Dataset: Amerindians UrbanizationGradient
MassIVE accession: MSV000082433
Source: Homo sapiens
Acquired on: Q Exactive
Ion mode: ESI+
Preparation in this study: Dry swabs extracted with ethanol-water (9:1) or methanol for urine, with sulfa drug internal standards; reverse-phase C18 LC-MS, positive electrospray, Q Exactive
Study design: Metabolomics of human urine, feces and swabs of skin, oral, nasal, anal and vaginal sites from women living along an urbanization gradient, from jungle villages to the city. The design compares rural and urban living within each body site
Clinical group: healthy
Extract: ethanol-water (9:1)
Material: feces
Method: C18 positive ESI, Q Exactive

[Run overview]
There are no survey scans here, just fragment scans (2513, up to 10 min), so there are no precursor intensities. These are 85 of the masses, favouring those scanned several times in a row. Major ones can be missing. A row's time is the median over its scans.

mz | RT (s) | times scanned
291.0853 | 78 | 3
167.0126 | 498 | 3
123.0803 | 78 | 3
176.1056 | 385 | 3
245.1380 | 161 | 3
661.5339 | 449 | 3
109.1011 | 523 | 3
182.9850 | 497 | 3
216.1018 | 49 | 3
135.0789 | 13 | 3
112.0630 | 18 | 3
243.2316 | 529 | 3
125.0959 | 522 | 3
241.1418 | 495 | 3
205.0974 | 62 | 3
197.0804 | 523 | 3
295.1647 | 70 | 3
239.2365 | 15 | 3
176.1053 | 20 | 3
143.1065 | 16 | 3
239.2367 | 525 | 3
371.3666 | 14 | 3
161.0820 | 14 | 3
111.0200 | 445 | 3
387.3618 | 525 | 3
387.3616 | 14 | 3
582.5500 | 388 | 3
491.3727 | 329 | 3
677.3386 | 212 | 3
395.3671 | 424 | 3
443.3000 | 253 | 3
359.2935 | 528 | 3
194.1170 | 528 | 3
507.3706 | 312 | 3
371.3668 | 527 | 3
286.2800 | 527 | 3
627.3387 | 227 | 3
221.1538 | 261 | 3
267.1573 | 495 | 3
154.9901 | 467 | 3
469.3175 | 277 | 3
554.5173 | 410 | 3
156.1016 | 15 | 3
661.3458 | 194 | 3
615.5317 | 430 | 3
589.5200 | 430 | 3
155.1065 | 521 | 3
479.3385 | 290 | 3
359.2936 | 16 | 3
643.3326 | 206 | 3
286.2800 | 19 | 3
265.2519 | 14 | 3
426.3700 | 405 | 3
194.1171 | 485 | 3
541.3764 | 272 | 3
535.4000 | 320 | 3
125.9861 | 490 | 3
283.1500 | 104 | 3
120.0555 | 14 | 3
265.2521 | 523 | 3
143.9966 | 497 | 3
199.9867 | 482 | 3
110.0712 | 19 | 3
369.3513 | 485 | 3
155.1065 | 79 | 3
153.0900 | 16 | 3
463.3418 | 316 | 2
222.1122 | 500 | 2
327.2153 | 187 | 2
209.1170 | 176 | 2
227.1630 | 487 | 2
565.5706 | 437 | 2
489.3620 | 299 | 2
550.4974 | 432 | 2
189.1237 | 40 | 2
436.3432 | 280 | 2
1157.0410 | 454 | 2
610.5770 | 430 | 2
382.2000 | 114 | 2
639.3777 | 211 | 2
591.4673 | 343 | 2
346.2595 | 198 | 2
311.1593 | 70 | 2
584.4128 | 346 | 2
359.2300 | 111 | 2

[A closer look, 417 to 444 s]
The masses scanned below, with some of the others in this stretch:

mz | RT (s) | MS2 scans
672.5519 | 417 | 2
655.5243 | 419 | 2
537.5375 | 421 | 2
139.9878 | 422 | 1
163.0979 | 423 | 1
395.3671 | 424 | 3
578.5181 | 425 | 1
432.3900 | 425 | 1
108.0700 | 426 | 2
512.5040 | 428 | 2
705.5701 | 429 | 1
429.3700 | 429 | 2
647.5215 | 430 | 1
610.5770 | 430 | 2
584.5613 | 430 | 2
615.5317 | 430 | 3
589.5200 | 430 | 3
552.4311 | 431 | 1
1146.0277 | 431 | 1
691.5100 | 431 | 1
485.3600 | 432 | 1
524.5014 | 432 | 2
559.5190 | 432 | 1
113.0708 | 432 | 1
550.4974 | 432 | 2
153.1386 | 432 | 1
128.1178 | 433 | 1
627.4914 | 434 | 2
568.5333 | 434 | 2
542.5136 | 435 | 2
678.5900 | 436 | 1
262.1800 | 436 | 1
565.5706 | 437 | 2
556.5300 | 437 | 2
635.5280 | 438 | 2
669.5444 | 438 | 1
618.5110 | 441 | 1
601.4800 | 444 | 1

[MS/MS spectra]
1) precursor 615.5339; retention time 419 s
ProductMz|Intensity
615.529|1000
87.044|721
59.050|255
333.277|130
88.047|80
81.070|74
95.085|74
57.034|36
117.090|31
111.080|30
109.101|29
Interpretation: Likely formula C38H72O4 ([M+Na]+, ion C38H72NaO4+). A better scan would help confirm this.
Structure candidates for C38H72O4 [M+Na]+, most likely first: 14-[(Z)-octadec-9-enoyl]oxyicosanoic acid, CCCCCCCCC=CCCCCCCCC(=O)OC(CCCCCC)CCCCCCCCCCCCC(=O)O (0.06) | 9-[(Z)-octadec-9-enoyl]oxyicosanoic acid, CCCCCCCCC=CCCCCCCCC(=O)OC(CCCCCCCCCCC)CCCCCCCC(=O)O (0.05) | 12-[(Z)-octadec-9-enoyl]oxyicosanoic acid, CCCCCCCCC=CCCCCCCCC(=O)OC(CCCCCCCC)CCCCCCCCCCC(=O)O (0.04) | 7-[(Z)-octadec-9-enoyl]oxyicosanoic acid, CCCCCCCCC=CCCCCCCCC(=O)OC(CCCCCCCCCCCCC)CCCCCC(=O)O (0.04) | 5-[(Z)-octadec-9-enoyl]oxyicosanoic acid, CCCCCCCCC=CCCCCCCCC(=O)OC(CCCCCCCCCCCCCCC)CCCC(=O)O (0.04) | none of these (0.77)
Fragment ions: 615.529 C38H72NaO4+ precursor | 117.090 C6H13O2+ | 111.080 C7H11O+ | 109.101 C8H13+ | 95.085 C7H11+ | 87.044 C4H7O2+ | 81.070 C6H9+ | 59.050 C3H7O+ | 57.034 C3H5O+

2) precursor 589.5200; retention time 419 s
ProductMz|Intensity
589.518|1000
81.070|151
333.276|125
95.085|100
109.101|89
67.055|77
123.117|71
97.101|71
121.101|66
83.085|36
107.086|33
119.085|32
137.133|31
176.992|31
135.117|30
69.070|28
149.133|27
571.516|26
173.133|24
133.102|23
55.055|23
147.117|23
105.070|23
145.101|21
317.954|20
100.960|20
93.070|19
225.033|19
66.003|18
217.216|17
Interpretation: Tentative composition C36H70NaO4+. A better scan would help confirm this.
Structure candidates for C36H70O4 [M+Na]+, most likely first: 12-hexadecanoyloxyicosanoic acid, CCCCCCCCCCCCCCCC(=O)OC(CCCCCCCC)CCCCCCCCCCC(=O)O (0.07) | 9-hexadecanoyloxyicosanoic acid, CCCCCCCCCCCCCCCC(=O)OC(CCCCCCCCCCC)CCCCCCCC(=O)O (0.06) | CCCCCCCCCCCCCCCC(=O)OC(O)(O)C=C(C)CCCC(C)CCCC(C)CCCC(C)C (0.04) | 3-hexadecanoyloxybutyl hexadecanoate, CCCCCCCCCCCCCCCC(=O)OCCC(C)OC(=O)CCCCCCCCCCCCCCC (0.04) | 5-hexadecanoyloxyicosanoic acid, CCCCCCCCCCCCCCCC(=O)OC(CCCCCCCCCCCCCCC)CCCC(=O)O (0.03) | none of these (0.76)
Fragment ions: 589.518 C36H70NaO4+ precursor | 333.276 C20H38NaO2+ | 217.216 C13H29O2+ | 173.133 C13H17+ | 149.133 C11H17+ | 147.117 C11H15+ | 145.101 C11H13+ | 137.133 C10H17+ | 123.117 C9H15+ | 119.085 C9H11+ | 109.101 C8H13+ | 107.086 C8H11+ | 105.070 C8H9+ | 97.101 C7H13+ | 95.085 C7H11+ | 93.070 C7H9+ | 83.085 C6H11+ | 81.070 C6H9+ | 69.070 C5H9+ | 67.055 C5H7+ | 55.055 C4H7+

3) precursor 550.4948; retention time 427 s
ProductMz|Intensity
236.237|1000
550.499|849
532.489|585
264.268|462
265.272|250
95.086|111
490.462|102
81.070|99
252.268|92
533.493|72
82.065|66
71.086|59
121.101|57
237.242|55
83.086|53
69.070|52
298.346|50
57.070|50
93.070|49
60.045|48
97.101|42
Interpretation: By mass alone: 95.086 C7H11+, 83.086 C6H11+, 82.065 C5H8N+, 81.070 C6H9+, 71.086 C5H11+, 69.070 C5H9+. Candidate ion formulas, none certain: C31H69NO4P+ 0.27.

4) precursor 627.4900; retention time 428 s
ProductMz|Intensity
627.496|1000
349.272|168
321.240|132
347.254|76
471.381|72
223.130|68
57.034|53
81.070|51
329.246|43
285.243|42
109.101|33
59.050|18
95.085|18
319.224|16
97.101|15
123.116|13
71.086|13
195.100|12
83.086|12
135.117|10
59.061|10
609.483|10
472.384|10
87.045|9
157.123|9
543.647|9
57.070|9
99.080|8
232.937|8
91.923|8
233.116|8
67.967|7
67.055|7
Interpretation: Likely formula C38H68O5 ([M+Na]+, ion C38H68NaO5+).
Fragment ions: 627.496 C38H68NaO5+ precursor | 609.483 C38H66NaO4+ (loss of H2O) | 347.254 C20H36NaO3+ | 285.243 C17H33O3+ | 223.130 C11H20NaO3+ | 157.123 C9H17O2+ | 123.116 C9H15+ | 109.101 C8H13+ | 99.080 C6H11O+ | 97.101 C7H13+ | 95.085 C7H11+ | 87.045 C4H7O2+ | 83.086 C6H11+ | 81.070 C6H9+ | 71.086 C5H11+ | 67.055 C5H7+ | 59.050 C3H7O+ | 57.070 C4H9+ | 57.034 C3H5O+

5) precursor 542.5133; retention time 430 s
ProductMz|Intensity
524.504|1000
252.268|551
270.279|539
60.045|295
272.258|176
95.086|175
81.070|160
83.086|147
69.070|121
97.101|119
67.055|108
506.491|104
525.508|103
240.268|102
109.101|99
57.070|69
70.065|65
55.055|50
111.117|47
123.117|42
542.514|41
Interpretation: Likely formula C33H67NO4 ([M+H]+, ion C33H68NO4+). Likely class: Sphingolipids.
Fragment ions: 542.514 C33H68NO4+ precursor | 524.504 C33H66NO3+ (loss of H2O) | 506.491 C33H64NO2+ (loss of 2 H2O) | 272.258 C16H34NO2+ | 270.279 C17H36NO+ | 252.268 C17H34N+ | 240.268 C16H34N+ | 123.117 C9H15+ | 111.117 C8H15+ | 109.101 C8H13+ | 97.101 C7H13+ | 95.086 C7H11+ | 83.086 C6H11+ | 81.070 C6H9+ | 70.065 C4H8N+ | 69.070 C5H9+ | 67.055 C5H7+ | 60.045 C2H6NO+ | 57.070 C4H9+ | 55.055 C4H7+

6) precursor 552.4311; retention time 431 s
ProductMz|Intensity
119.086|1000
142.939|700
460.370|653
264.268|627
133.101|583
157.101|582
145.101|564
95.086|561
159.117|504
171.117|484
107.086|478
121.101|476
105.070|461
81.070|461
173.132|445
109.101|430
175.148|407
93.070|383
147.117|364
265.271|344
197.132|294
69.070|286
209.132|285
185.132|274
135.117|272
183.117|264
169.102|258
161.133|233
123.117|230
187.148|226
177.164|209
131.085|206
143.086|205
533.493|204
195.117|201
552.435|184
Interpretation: By mass alone: 173.132 C13H17+, 171.117 C13H15+, 169.102 C13H13+, 161.133 C12H17+, 159.117 C12H15+, 157.101 C12H13+, 147.117 C11H15+, 145.101 C11H13+, 143.086 C11H11+, 131.085 C10H11+, 123.117 C9H15+, 119.086 C9H11+, 109.101 C8H13+, 107.086 C8H11+, 105.070 C8H9+, 95.086 C7H11+, 93.070 C7H9+, 81.070 C6H9+, 69.070 C5H9+.

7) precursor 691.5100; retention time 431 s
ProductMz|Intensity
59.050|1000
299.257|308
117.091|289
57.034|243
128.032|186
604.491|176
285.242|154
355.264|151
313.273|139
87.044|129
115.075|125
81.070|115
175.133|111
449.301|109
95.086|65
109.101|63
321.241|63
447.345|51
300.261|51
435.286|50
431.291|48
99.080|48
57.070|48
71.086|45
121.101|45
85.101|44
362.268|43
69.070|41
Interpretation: By mass alone: 109.101 C8H13+, 95.086 C7H11+, 87.044 C4H7O2+, 81.070 C6H9+, 59.050 C3H7O+, 57.034 C3H5O+. Candidate ion formulas, none certain: C36H71N2O10+ 0.09.

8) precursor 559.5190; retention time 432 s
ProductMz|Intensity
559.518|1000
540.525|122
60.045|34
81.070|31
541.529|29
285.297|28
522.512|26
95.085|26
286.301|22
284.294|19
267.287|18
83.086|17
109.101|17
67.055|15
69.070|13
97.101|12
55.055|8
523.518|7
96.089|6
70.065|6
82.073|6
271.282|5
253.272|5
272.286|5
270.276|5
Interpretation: Tentative composition C36H67N2O2+. A better scan would help confirm this.

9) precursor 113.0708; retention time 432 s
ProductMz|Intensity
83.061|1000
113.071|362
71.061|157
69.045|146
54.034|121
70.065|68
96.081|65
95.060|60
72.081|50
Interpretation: Likely formula C5H8N2O ([M+H]+, ion C5H9N2O+).
Fragment ions: 113.071 C5H9N2O+ precursor | 95.060 C5H7N2+ (loss of H2O) | 83.061 C4H7N2+ (loss of CH2O) | 71.061 C3H7N2+ (loss of C2H2O) | 70.065 C4H8N+ (loss of HNCO) | 69.045 C3H5N2+ (loss of C2H4O) | 54.034 C3H4N+ (loss of C2H5NO)

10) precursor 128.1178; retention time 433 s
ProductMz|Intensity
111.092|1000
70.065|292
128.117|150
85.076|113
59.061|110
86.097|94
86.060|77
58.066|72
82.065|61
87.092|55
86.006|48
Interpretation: Likely formula C6H13N3 ([M+H]+, ion C6H14N3+).
Structure candidates for C6H13N3 [M+H]+, most likely first: 2-(2-methyl-4,5-dihydroimidazol-1-yl)ethanamine, CC1=NCCN1CCN (0.23) | (2-methyl-1,4,5,6-tetrahydropyrimidin-6-yl)methanamine, CC1=NCCC(CN)N1 (0.06) | 2,6-dimethyl-1,4,5,6-tetrahydropyrimidin-4-amine, CC1=NC(N)CC(C)N1 (0.04) | none of these (0.67)
Fragment ions: 128.117 C6H14N3+ precursor | 111.092 C6H11N2+ (loss of NH3) | 87.092 C4H11N2+ (loss of C2H3N) | 86.097 C5H12N+ (loss of CH2N2) | 85.076 C4H9N2+ (loss of C2H5N) | 82.065 C5H8N+ (loss of CH6N2) | 70.065 C4H8N+ (loss of C2H6N2) | 59.061 C2H7N2+ (loss of C4H7N) | 58.066 C3H8N+ (loss of C3H6N2)

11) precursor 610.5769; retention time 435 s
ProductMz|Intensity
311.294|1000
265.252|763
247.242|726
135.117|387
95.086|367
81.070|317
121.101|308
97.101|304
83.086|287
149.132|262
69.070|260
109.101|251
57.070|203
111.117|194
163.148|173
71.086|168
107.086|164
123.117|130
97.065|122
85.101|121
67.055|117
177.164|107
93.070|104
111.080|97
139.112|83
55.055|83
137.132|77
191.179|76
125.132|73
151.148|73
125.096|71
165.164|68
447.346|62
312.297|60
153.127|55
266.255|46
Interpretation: This mass peaks at the same time as that of scan 1, and together they fit one molecule, C38H72O4, as [M+Na]+ there and [M+NH4]+ here. [M+NH4]+ of C38H72O4; a weak lead is 2-[(Z)-octadec-9-enoyl]oxyethyl octadecanoate, CCCCCCCCC=CCCCCCCCC(=O)OCCOC(=O)CCCCCCCCCCCCCCCCC or something close to it.
Fragment ions: 311.294 C20H39O2+ | 265.252 C18H33O+ | 247.242 C18H31+ | 191.179 C14H23+ | 177.164 C13H21+ | 165.164 C12H21+ | 163.148 C12H19+ | 153.127 C10H17O+ | 151.148 C11H19+ | 149.132 C11H17+ | 139.112 C9H15O+ | 137.132 C10H17+ | 125.132 C9H17+ | 125.096 C8H13O+ | 123.117 C9H15+ | 111.117 C8H15+ | 111.080 C7H11O+ | 109.101 C8H13+ | 107.086 C8H11+ | 97.101 C7H13+ | 97.065 C6H9O+ | 95.086 C7H11+ | 93.070 C7H9+ | 85.101 C6H13+ | 83.086 C6H11+ | 81.070 C6H9+ | 71.086 C5H11+ | 69.070 C5H9+ | 67.055 C5H7+ | 57.070 C4H9+ | 55.055 C4H7+

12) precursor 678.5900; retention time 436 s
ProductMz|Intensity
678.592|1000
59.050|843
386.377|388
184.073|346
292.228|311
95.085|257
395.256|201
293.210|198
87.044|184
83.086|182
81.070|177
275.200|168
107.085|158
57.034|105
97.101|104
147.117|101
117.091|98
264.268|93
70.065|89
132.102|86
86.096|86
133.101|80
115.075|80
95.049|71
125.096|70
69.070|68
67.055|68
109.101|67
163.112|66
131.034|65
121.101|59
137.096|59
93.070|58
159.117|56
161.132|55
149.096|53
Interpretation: By mass alone: 161.132 C12H17+, 159.117 C12H15+, 147.117 C11H15+, 109.101 C8H13+, 107.085 C8H11+, 97.101 C7H13+, 95.085 C7H11+, 93.070 C7H9+, 87.044 C4H7O2+, 86.096 C5H12N+, 83.086 C6H11+, 81.070 C6H9+, 70.065 C4H8N+, 69.070 C5H9+, 67.055 C5H7+, 59.050 C3H7O+, 57.034 C3H5O+.

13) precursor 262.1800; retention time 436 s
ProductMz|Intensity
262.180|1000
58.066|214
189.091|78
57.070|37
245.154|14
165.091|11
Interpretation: Composition C16H24NO2+; not identified further.
Fragment ions: 262.180 C16H24NO2+ precursor | 245.154 C16H21O2+ (loss of NH3) | 189.091 C12H13O2+ (loss of C4H11N) | 165.091 C10H13O2+ (loss of C6H11N) | 58.066 C3H8N+ | 57.070 C4H9+

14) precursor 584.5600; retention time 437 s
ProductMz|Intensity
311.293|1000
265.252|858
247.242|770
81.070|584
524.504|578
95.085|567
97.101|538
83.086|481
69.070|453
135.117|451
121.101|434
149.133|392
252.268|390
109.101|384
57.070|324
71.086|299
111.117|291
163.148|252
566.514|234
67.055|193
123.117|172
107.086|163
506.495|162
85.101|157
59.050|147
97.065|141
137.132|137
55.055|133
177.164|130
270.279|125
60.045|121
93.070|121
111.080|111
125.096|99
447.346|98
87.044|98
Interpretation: Composition C36H74NO4+; not identified further. Likely class: Fatty Acyls.
Fragment ions: 524.504 C33H66NO3+ (loss of C3H8O) | 506.495 C33H64NO2+ | 311.293 C20H39O2+ | 270.279 C17H36NO+ | 265.252 C18H33O+ | 252.268 C17H34N+ | 247.242 C18H31+ | 177.164 C13H21+ | 163.148 C12H19+ | 149.133 C11H17+ | 137.132 C10H17+ | 125.096 C8H13O+ | 123.117 C9H15+ | 111.117 C8H15+ | 111.080 C7H11O+ | 109.101 C8H13+ | 107.086 C8H11+ | 97.101 C7H13+ | 97.065 C6H9O+ | 95.085 C7H11+ | 93.070 C7H9+ | 87.044 C4H7O2+ | 85.101 C6H13+ | 83.086 C6H11+ | 81.070 C6H9+ | 71.086 C5H11+ | 69.070 C5H9+ | 67.055 C5H7+ | 59.050 C3H7O+ | 57.070 C4H9+ | 55.055 C4H7+

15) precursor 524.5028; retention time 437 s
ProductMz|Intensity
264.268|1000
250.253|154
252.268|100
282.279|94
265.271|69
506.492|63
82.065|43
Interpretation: ceramide; Cer 18:1;O2/15:0; C33H65NO3; [M+H]+.
Fragment ions: 506.492 C33H64NO2+ (loss of H2O) | 282.279 C18H36NO+ | 264.268 C18H34N+ | 252.268 C17H34N+ | 250.253 C17H32N+ | 82.065 C5H8N+

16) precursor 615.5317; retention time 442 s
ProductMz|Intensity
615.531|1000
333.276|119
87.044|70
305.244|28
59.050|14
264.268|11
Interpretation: Elutes with scan 11, and the two masses fit one molecule, C38H72O4, as [M+NH4]+ there and [M+Na]+ here. So this ion is probably C38H72NaO4+.
Structure candidates for C38H72O4 [M+Na]+, most likely first: 14-[(Z)-octadec-9-enoyl]oxyicosanoic acid, CCCCCCCCC=CCCCCCCCC(=O)OC(CCCCCC)CCCCCCCCCCCCC(=O)O (0.07) | 9-[(Z)-octadec-9-enoyl]oxyicosanoic acid, CCCCCCCCC=CCCCCCCCC(=O)OC(CCCCCCCCCCC)CCCCCCCC(=O)O (0.06) | 12-[(Z)-octadec-9-enoyl]oxyicosanoic acid, CCCCCCCCC=CCCCCCCCC(=O)OC(CCCCCCCC)CCCCCCCCCCC(=O)O (0.05) | 7-[(Z)-octadec-9-enoyl]oxyicosanoic acid, CCCCCCCCC=CCCCCCCCC(=O)OC(CCCCCCCCCCCCC)CCCCCC(=O)O (0.05) | 5-[(Z)-octadec-9-enoyl]oxyicosanoic acid, CCCCCCCCC=CCCCCCCCC(=O)OC(CCCCCCCCCCCCCCC)CCCC(=O)O (0.04) | none of these (0.73)
Fragment ions: 615.531 C38H72NaO4+ precursor | 305.244 C18H34NaO2+ | 87.044 C4H7O2+ | 59.050 C3H7O+

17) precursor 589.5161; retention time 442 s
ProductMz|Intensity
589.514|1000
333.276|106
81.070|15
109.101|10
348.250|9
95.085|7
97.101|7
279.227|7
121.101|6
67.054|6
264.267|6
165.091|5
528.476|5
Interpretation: [M+Na]+ of C36H70O4; a weak lead is 12-hexadecanoyloxyicosanoic acid, CCCCCCCCCCCCCCCC(=O)OC(CCCCCCCC)CCCCCCCCCCC(=O)O or something close to it. Likely class: Fatty Acyls.
Structure candidates for C36H70O4 [M+Na]+, most likely first: 12-hexadecanoyloxyicosanoic acid, CCCCCCCCCCCCCCCC(=O)OC(CCCCCCCC)CCCCCCCCCCC(=O)O (0.11) | 9-hexadecanoyloxyicosanoic acid, CCCCCCCCCCCCCCCC(=O)OC(CCCCCCCCCCC)CCCCCCCC(=O)O (0.09) | CCCCCCCCCCCCCCCC(=O)OC(O)(O)C=C(C)CCCC(C)CCCC(C)CCCC(C)C (0.06) | 3-hexadecanoyloxybutyl hexadecanoate, CCCCCCCCCCCCCCCC(=O)OCCC(C)OC(=O)CCCCCCCCCCCCCCC (0.06) | 5-hexadecanoyloxyicosanoic acid, CCCCCCCCCCCCCCCC(=O)OC(CCCCCCCCCCCCCCC)CCCC(=O)O (0.05) | none of these (0.63)
Fragment ions: 589.514 C36H70NaO4+ precursor | 333.276 C20H38NaO2+ | 279.227 C16H32NaO2+ | 165.091 C10H13O2+ | 109.101 C8H13+ | 97.101 C7H13+ | 95.085 C7H11+ | 81.070 C6H9+ | 67.054 C5H7+

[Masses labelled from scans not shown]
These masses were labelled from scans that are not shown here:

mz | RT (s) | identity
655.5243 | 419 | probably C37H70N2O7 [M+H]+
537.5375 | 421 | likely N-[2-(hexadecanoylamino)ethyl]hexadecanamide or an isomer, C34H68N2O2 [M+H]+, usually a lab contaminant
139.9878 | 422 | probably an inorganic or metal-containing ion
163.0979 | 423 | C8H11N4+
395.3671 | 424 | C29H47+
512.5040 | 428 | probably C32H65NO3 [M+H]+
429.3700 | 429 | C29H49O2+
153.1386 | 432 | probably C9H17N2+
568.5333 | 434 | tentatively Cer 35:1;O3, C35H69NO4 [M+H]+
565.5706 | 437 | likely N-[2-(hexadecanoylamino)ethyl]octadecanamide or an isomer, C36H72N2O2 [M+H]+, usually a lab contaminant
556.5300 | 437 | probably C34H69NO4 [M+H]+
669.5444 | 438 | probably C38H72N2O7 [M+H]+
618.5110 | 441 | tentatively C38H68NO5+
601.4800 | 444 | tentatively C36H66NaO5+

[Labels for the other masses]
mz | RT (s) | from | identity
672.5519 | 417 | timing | probably [M+NH4]+ of the molecule that gives 655.5243 (C37H70N2O7)
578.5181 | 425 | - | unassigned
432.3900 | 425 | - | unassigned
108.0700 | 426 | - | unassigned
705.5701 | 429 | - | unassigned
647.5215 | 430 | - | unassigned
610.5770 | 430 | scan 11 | tentatively 2-[(Z)-octadec-9-enoyl]oxyethyl octadecanoate or an isomer, C38H72O4 [M+NH4]+, usually a lab contaminant
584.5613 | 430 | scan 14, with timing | probably [M+NH4]+ of the molecule that gives 589.5200 (tentatively 12-hexadecanoyloxyicosanoic acid or an isomer)
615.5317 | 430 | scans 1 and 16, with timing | probably [M+Na]+ of the molecule that gives 610.5770 (C38H72O4), usually a lab contaminant
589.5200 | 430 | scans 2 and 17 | tentatively 12-hexadecanoyloxyicosanoic acid or an isomer, C36H70O4 [M+Na]+
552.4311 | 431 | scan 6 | unassigned
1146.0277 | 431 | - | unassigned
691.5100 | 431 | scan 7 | unassigned
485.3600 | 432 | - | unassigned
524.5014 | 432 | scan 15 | Cer 18:1;O2/15:0, C33H65NO3 [M+H]+
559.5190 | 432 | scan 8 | tentatively C36H67N2O2+
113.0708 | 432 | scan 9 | probably C5H8N2O [M+H]+
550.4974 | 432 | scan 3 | unassigned
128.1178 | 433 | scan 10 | probably C6H13N3 [M+H]+
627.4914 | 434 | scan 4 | probably C38H68O5 [M+Na]+
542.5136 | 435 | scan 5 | probably C33H67NO4 [M+H]+
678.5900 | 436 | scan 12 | unassigned
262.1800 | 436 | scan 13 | C16H24NO2+
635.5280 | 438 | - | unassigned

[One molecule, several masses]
- At 419 s, 2 masses probably come from one molecule, C37H70N2O7: 655.5243 [M+H]+ and 672.5519 [M+NH4]+.
- At 430 s, 2 masses probably come from one molecule, tentatively 2-[(Z)-octadec-9-enoyl]oxyethyl octadecanoate or an isomer (C38H72O4), usually a lab contaminant: 610.5770 [M+NH4]+ and 615.5317 [M+Na]+.
- At 430 s, 2 masses probably come from one molecule, tentatively 12-hexadecanoyloxyicosanoic acid or an isomer (C36H70O4): 589.5200 [M+Na]+ and 584.5613 [M+NH4]+.